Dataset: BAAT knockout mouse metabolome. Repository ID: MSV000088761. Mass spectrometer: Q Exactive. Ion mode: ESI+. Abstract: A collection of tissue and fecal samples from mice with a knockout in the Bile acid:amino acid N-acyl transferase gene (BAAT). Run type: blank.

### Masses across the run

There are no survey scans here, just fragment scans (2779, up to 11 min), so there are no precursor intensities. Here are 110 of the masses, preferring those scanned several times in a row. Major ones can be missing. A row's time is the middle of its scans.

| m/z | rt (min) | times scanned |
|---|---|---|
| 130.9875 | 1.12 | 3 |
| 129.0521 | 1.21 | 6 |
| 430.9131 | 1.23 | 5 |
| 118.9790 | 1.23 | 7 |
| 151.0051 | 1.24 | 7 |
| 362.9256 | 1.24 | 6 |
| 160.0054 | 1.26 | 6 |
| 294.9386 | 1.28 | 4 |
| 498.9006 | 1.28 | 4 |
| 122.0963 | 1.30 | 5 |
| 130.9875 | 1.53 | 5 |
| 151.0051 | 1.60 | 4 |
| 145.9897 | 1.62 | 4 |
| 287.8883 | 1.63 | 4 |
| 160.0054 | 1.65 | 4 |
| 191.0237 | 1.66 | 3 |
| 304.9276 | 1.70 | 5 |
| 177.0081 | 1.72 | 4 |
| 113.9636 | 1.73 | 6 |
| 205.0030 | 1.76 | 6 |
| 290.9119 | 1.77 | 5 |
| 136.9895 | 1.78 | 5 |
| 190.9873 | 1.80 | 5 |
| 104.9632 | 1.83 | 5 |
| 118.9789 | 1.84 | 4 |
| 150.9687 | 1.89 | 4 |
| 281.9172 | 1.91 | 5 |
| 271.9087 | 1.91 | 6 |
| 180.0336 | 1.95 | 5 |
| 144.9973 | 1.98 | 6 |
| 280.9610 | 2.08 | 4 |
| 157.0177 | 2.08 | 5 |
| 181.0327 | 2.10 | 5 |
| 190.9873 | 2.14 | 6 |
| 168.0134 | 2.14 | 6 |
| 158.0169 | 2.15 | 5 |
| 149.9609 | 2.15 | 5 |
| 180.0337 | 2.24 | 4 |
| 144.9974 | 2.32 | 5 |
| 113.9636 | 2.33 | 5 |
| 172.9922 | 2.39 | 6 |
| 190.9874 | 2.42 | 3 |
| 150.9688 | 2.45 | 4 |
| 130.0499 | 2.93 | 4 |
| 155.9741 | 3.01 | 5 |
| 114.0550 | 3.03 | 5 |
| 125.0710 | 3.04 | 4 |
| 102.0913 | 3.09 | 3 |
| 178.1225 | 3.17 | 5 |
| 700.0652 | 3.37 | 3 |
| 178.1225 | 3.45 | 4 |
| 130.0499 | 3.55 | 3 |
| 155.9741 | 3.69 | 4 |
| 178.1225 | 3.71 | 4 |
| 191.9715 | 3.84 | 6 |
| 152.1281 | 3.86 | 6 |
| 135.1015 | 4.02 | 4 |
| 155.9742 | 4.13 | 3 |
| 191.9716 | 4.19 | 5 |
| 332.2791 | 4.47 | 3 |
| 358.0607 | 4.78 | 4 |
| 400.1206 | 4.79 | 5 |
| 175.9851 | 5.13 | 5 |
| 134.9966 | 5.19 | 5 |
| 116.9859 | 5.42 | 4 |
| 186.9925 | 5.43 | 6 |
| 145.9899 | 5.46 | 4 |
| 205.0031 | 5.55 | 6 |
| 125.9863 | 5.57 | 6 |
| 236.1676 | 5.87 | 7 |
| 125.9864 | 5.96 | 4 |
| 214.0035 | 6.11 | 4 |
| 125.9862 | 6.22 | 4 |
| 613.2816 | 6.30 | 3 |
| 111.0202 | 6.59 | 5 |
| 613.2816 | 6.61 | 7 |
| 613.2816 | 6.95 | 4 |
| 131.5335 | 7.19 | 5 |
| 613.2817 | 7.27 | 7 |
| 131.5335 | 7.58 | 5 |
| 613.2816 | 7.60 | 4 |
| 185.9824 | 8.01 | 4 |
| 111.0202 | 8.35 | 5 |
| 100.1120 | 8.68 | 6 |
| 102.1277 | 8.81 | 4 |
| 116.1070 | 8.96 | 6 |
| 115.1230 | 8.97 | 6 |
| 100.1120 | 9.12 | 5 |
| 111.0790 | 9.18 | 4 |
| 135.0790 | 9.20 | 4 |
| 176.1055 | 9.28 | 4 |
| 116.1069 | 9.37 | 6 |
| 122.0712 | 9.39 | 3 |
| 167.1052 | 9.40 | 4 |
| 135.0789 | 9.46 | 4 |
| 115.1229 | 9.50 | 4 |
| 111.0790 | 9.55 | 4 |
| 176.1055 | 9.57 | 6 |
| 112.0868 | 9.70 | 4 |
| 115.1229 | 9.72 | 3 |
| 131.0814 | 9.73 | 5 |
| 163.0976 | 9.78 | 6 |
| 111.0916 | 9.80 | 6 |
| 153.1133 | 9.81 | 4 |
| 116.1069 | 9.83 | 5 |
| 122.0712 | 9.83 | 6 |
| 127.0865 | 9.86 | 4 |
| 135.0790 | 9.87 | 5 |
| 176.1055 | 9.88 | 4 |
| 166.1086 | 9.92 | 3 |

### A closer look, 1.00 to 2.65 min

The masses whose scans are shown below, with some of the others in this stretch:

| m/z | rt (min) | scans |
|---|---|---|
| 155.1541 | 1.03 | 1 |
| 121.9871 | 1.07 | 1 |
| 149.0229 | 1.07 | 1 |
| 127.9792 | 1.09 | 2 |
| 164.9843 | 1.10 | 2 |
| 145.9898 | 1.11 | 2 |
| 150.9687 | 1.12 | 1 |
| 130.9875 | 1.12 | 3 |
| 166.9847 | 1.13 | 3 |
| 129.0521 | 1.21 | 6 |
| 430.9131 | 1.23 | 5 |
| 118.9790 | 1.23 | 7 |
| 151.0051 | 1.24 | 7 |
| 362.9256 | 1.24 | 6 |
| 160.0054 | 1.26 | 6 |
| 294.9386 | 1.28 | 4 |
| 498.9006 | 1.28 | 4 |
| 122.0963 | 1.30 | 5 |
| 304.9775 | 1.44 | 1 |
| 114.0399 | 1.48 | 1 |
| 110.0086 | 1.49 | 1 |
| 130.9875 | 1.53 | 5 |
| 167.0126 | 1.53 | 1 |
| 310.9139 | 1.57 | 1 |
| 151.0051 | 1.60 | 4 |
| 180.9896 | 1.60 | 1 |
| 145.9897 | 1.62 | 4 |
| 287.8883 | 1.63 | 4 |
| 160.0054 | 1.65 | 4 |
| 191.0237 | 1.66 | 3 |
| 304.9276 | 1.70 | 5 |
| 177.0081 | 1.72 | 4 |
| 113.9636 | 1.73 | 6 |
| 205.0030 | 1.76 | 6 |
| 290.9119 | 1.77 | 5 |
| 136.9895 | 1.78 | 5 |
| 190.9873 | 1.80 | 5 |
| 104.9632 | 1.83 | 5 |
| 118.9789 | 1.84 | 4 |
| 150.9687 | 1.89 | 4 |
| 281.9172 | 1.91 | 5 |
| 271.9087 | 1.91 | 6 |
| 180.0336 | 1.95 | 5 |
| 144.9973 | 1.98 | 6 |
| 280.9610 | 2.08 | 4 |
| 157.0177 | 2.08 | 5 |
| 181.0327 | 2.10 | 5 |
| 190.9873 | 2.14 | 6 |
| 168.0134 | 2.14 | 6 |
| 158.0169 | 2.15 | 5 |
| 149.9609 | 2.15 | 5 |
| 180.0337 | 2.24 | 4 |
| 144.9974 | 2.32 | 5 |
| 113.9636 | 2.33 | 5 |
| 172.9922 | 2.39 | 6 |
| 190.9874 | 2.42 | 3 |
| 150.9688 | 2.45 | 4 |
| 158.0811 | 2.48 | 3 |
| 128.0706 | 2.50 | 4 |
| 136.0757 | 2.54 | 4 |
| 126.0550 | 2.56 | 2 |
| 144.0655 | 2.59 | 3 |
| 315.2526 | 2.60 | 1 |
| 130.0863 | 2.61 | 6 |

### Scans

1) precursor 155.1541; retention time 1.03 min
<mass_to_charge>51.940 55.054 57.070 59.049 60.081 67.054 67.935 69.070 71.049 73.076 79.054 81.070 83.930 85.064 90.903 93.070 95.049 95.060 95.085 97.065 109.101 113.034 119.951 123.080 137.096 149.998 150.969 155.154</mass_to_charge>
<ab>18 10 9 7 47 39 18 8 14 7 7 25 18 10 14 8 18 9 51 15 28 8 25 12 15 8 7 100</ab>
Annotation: Ion formula C9H19N2+; adduct and structure open.

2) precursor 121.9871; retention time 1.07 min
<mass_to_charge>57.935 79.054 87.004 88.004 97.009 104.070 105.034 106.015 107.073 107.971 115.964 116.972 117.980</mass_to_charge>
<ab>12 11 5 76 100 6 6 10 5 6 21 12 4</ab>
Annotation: Formula: undetermined. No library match.

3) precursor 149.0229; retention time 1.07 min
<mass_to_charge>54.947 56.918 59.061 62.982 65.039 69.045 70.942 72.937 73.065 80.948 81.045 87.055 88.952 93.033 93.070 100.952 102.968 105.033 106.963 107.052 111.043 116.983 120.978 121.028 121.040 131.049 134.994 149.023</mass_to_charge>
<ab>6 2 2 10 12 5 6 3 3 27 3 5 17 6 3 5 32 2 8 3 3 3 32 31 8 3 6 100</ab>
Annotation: Ion formula C8H5O3+; adduct and structure open. This scan alone may not settle the call.

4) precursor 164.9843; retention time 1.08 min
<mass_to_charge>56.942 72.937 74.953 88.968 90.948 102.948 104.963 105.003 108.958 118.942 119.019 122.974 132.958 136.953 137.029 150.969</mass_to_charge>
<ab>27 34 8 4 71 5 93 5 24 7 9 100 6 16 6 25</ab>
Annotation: Reads as inorganic or metal-containing ion. Estimated probability 0.80.

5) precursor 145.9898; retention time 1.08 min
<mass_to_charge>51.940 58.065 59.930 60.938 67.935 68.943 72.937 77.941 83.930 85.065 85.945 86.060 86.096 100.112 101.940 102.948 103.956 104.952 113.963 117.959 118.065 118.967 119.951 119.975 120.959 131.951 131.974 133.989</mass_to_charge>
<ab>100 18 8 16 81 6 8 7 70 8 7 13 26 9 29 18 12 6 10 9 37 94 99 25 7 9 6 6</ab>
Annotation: Reads as inorganic or metal-containing ion. Estimated probability 0.80.

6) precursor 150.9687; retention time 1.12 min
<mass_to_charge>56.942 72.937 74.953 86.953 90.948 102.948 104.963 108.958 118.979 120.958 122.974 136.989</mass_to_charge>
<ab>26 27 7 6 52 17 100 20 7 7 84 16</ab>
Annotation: Reads as inorganic or metal-containing ion. Estimated probability 0.80.

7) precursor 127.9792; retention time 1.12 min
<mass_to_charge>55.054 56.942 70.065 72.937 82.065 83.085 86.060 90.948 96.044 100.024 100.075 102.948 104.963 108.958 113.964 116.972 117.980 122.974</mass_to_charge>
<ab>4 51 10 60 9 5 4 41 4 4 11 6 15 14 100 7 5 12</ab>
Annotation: Reads as inorganic or metal-containing ion. Estimated probability 0.80.

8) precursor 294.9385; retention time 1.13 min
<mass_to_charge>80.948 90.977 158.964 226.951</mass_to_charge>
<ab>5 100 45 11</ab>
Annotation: Reads as salt cluster ion. Estimated probability 0.80.

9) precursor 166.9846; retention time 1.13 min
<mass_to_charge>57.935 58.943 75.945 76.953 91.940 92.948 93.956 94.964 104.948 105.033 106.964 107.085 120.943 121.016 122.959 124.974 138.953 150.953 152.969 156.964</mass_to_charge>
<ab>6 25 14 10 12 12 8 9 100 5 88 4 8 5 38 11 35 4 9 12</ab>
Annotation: Reads as inorganic or metal-containing ion. Estimated probability 0.80.

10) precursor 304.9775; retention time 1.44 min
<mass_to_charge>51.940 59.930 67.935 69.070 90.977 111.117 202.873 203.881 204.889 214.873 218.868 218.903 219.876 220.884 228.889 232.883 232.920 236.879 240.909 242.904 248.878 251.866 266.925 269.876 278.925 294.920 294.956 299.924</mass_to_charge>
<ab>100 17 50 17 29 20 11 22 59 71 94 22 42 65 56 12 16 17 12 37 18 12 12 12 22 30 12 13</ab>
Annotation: Reads as inorganic or metal-containing ion. Estimated probability 0.65.

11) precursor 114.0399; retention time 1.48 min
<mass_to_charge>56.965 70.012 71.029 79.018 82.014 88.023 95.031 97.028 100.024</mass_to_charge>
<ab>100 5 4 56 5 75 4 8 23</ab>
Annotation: Formula: undetermined. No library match.

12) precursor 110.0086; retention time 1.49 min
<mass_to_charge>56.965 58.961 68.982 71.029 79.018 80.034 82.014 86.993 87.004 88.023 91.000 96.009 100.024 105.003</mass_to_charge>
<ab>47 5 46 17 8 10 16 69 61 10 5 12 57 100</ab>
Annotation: Probably not a sample metabolite as such: magnesium adduct ion, MgC3H4NO2+. Estimated probability 0.88.

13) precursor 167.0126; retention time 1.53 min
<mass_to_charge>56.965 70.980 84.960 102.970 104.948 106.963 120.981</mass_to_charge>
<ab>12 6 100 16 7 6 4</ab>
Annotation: Reads as inorganic or metal-containing ion. Estimated probability 0.80.

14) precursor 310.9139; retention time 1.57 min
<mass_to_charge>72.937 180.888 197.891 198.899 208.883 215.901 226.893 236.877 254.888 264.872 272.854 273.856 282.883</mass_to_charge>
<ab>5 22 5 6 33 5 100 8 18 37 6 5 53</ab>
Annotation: Reads as inorganic or metal-containing ion. Estimated probability 0.80.

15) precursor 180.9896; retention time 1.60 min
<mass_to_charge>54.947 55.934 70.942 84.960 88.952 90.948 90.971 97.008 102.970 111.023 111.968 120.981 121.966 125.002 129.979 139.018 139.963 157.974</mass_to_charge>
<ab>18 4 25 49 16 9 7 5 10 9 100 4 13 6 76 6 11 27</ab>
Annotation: Reads as inorganic or metal-containing ion. Estimated probability 0.80.

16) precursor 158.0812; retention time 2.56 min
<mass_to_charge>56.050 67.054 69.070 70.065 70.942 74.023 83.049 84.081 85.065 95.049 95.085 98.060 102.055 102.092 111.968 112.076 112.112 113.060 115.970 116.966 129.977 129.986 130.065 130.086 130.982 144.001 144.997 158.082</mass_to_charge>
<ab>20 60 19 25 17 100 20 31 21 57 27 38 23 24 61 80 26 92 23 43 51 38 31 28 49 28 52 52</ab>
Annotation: Ion formula C7H12NO3+; adduct and structure open. Estimated probability 0.94.
Fragment ions:
  158.082 precursor
  130.086 C6H12NO2+ (loss of CO)
  113.060 C6H9O2+ (loss of CH3NO)
  112.076 C6H10NO+ (loss of CH2O2)
  102.092 C5H12NO+ (loss of C2O2)
  102.055 C4H8NO2+ (loss of C3H4O)
  98.060 C5H8NO+ (loss of C2H4O2)
  95.049 C6H7O+ (loss of CH5NO2)
  85.065 C5H9O+ (loss of C2H3NO2)
  84.081 C5H10N+ (loss of C2H2O3)
  83.049 C5H7O+ (loss of C2H5NO2)
  74.023 C2H4NO2+ (loss of C5H8O)
  70.065 C4H8N+ (loss of C3H4O3)
  69.070 C5H9+ (loss of C2H3NO3)
  67.054 C5H7+ (loss of C2H5NO3)
  56.050 C3H6N+

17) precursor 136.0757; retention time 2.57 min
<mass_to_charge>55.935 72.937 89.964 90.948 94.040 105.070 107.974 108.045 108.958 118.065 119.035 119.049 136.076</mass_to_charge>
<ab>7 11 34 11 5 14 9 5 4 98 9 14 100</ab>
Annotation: Ion formula C8H10NO+; adduct and structure open. Estimated probability 1.00.
Fragment ions:
  136.076 precursor
  119.049 C8H7O+ (loss of NH3)
  118.065 C8H8N+ (loss of H2O)
  108.045 C6H6NO+ (loss of C2H4)

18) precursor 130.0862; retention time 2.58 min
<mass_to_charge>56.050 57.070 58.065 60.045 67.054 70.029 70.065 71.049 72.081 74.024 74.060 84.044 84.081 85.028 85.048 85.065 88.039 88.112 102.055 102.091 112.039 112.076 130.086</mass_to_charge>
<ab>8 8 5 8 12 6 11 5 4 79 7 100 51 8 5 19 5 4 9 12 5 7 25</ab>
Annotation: Ion formula C6H12NO2+; adduct and structure open. Estimated probability 1.00. Likely class: Carboxylic acids and derivatives.
Fragment ions:
  130.086 precursor
  112.076 C6H10NO+ (loss of H2O)
  102.091 C5H12NO+ (loss of CO)
  102.055 C4H8NO2+ (loss of C2H4)
  88.039 C3H6NO2+ (loss of C3H6)
  85.065 C5H9O+ (loss of CH3NO)
  85.028 C4H5O2+ (loss of C2H7N)
  84.081 C5H10N+ (loss of CH2O2)
  84.044 C4H6NO+ (loss of C2H6O)
  74.060 C3H8NO+ (loss of C3H4O)
  74.024 C2H4NO2+ (loss of C4H8)
  72.081 C4H10N+ (loss of C2H2O2)
  71.049 C4H7O+ (loss of C2H5NO)
  70.065 C4H8N+ (loss of C2H4O2)
  70.029 C3H4NO+ (loss of C3H8O)
  67.054 C5H7+ (loss of CH5NO2)
  60.045 C2H6NO+ (loss of C4H6O)
  58.065 C3H8N+ (loss of C3H4O2)
  57.070 C4H9+ (loss of C2H3NO2)
  56.050 C3H6N+ (loss of C3H6O2)

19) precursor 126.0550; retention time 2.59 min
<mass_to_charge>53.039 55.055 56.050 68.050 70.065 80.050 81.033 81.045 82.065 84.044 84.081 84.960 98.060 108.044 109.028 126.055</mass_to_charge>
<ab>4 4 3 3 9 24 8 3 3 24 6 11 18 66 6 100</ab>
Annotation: Ion C6H8NO2+, likely [M+H]+ of C6H7NO2; structure open. Estimated probability 0.94.
Ranked candidates for C6H7NO2 [M+H]+:
  4-Aminocatechol, Nc1ccc(O)c(O)c1: 0.13
  3-aminobenzene-1,2-diol, Nc1cccc(O)c1O: 0.03
  4-aminobenzene-1,3-diol, Nc1ccc(O)cc1O: 0.03
  other: 0.81
Fragment ions:
  126.055 precursor
  109.028 C6H5O2+ (loss of NH3)
  108.044 C6H6NO+ (loss of H2O)
  98.060 C5H8NO+ (loss of CO)
  84.044 C4H6NO+ (loss of C2H2O)
  82.065 C5H8N+ (loss of CO2)
  81.033 C5H5O+ (loss of CH3NO)
  80.050 C5H6N+ (loss of CH2O2)
  70.065 C4H8N+ (loss of C2O2)
  68.050 C4H6N+ (loss of C2H2O2)
  56.050 C3H6N+ (loss of C3H2O2)
  55.055 C4H7+ (loss of C2HNO2)
  53.039 C4H5+ (loss of C2H3NO2)

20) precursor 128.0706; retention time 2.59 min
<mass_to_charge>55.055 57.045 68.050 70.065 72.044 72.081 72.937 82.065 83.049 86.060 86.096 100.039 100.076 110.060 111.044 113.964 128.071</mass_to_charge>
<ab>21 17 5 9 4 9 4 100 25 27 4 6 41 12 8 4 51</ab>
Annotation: Ion formula C6H10NO2+; adduct and structure open. Estimated probability 1.00.
Fragment ions:
  128.071 precursor
  111.044 C6H7O2+ (loss of NH3)
  110.060 C6H8NO+ (loss of H2O)
  100.076 C5H10NO+ (loss of CO)
  100.039 C4H6NO2+ (loss of C2H4)
  86.060 C4H8NO+ (loss of C2H2O)
  83.049 C5H7O+ (loss of CH3NO)
  82.065 C5H8N+ (loss of CH2O2)
  72.081 C4H10N+ (loss of C2O2)
  72.044 C3H6NO+ (loss of C3H4O)
  70.065 C4H8N+ (loss of C2H2O2)
  68.050 C4H6N+ (loss of C2H4O2)
  55.055 C4H7+ (loss of C2H3NO2)

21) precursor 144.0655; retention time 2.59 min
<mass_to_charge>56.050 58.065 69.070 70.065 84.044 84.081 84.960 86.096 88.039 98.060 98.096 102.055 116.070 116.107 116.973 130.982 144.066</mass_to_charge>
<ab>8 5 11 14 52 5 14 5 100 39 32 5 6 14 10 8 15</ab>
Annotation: Ion formula C6H10NO3+; adduct and structure open. Estimated probability 0.94.
Fragment ions:
  144.066 precursor
  116.070 C5H10NO2+ (loss of CO)
  102.055 C4H8NO2+ (loss of C2H2O)
  98.060 C5H8NO+ (loss of CH2O2)
  88.039 C3H6NO2+ (loss of C3H4O)
  84.044 C4H6NO+ (loss of C2H4O2)
  70.065 C4H8N+ (loss of C2H2O3)
  69.070 C5H9+ (loss of CHNO3)
  58.065 C3H8N+ (loss of C3H2O3)
  56.050 C3H6N+ (loss of C3H4O3)

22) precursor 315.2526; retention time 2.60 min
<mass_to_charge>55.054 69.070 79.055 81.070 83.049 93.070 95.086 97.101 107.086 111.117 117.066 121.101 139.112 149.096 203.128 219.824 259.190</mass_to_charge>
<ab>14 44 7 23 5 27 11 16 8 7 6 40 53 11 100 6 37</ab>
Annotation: Putatively Dibutyl sebacate (C18H34O4, [M+H]+): C(C)CCOC(=O)CCCCCCCCC(=O)OCCCC.
Fragment ions:
  259.190 C14H27O4+ (*OC(=O)CCCCCCCCC(=O)OCCCC)
  203.128 C10H19O4+
  149.096 C10H13O+
  139.112 C9H15O+
  121.101 C9H13+
  111.117 C8H15+
  107.086 C8H11+
  97.101 C7H13+
  95.086 C7H11+
  93.070 C7H9+
  83.049 C5H7O+
  81.070 C6H9+
  79.055 C6H7+
  69.070 C5H9+
  55.054 C4H7+

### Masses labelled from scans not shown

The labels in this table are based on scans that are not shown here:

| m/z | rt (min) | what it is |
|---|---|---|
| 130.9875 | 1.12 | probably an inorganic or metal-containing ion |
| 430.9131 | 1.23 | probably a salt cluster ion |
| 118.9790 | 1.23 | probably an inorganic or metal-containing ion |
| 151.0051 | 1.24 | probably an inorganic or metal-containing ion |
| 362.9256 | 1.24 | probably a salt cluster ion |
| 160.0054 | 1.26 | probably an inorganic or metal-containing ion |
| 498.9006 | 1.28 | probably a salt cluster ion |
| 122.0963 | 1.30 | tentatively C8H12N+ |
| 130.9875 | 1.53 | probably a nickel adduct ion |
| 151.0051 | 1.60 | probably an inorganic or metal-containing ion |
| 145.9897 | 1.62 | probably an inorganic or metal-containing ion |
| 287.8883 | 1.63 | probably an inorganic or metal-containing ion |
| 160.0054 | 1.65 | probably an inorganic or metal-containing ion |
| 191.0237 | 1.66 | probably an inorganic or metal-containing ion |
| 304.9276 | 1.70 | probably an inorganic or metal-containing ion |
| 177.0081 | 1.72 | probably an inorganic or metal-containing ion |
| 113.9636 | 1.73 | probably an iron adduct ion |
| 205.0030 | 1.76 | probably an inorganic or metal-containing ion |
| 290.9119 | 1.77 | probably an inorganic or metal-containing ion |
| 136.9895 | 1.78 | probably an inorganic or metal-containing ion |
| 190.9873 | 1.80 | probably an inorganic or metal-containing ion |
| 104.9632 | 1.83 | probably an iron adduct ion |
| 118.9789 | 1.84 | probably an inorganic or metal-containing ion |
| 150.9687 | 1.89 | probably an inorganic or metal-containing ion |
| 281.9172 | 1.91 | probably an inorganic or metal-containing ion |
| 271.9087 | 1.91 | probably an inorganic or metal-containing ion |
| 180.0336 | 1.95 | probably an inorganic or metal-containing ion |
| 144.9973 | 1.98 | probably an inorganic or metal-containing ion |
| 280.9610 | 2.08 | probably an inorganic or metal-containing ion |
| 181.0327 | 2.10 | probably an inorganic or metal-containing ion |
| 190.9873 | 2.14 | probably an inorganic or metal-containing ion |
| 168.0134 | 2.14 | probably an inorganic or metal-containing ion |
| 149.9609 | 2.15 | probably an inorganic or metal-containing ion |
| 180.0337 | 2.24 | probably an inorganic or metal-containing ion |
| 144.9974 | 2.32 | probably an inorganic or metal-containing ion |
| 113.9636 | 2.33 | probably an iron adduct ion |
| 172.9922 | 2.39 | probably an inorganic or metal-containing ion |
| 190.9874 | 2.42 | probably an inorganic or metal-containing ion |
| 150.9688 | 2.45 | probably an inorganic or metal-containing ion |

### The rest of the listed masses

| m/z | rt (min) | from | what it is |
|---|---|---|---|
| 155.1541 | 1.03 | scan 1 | probably C9H19N2+ |
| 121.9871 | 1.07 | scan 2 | unknown |
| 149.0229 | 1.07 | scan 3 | probably C8H5O3+ |
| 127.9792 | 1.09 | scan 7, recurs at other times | probably an inorganic or metal-containing ion (perhaps background, or a peak's tail) |
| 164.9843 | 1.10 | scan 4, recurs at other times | probably an inorganic or metal-containing ion (perhaps background, or a peak's tail) |
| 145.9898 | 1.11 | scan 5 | probably an inorganic or metal-containing ion |
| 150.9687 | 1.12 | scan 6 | probably an inorganic or metal-containing ion |
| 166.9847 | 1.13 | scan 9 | probably an inorganic or metal-containing ion |
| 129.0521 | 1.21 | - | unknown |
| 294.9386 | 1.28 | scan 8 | probably a salt cluster ion |
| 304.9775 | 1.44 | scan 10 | probably an inorganic or metal-containing ion |
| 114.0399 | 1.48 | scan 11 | unknown |
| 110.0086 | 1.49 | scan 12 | probably a magnesium adduct ion |
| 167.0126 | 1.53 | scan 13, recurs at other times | probably an inorganic or metal-containing ion (perhaps background, or a peak's tail) |
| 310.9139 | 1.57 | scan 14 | probably an inorganic or metal-containing ion |
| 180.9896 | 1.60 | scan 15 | probably an inorganic or metal-containing ion |
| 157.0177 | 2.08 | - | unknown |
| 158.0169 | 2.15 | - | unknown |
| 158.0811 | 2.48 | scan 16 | C7H12NO3+ |
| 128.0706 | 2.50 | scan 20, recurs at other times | C6H10NO2+ (perhaps background, or a peak's tail) |
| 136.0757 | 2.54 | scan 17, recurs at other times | C8H10NO+ (perhaps background, or a peak's tail) |
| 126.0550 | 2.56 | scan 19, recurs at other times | probably C6H7NO2 [M+H]+ (perhaps background, or a peak's tail) |
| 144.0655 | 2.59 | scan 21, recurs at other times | C6H10NO3+ (perhaps background, or a peak's tail) |
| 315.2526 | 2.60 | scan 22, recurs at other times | putatively Dibutyl sebacate, C18H34O4 [M+H]+, usually a lab contaminant (perhaps background, or a peak's tail) |
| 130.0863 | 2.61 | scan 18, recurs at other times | C6H12NO2+ (perhaps background, or a peak's tail) |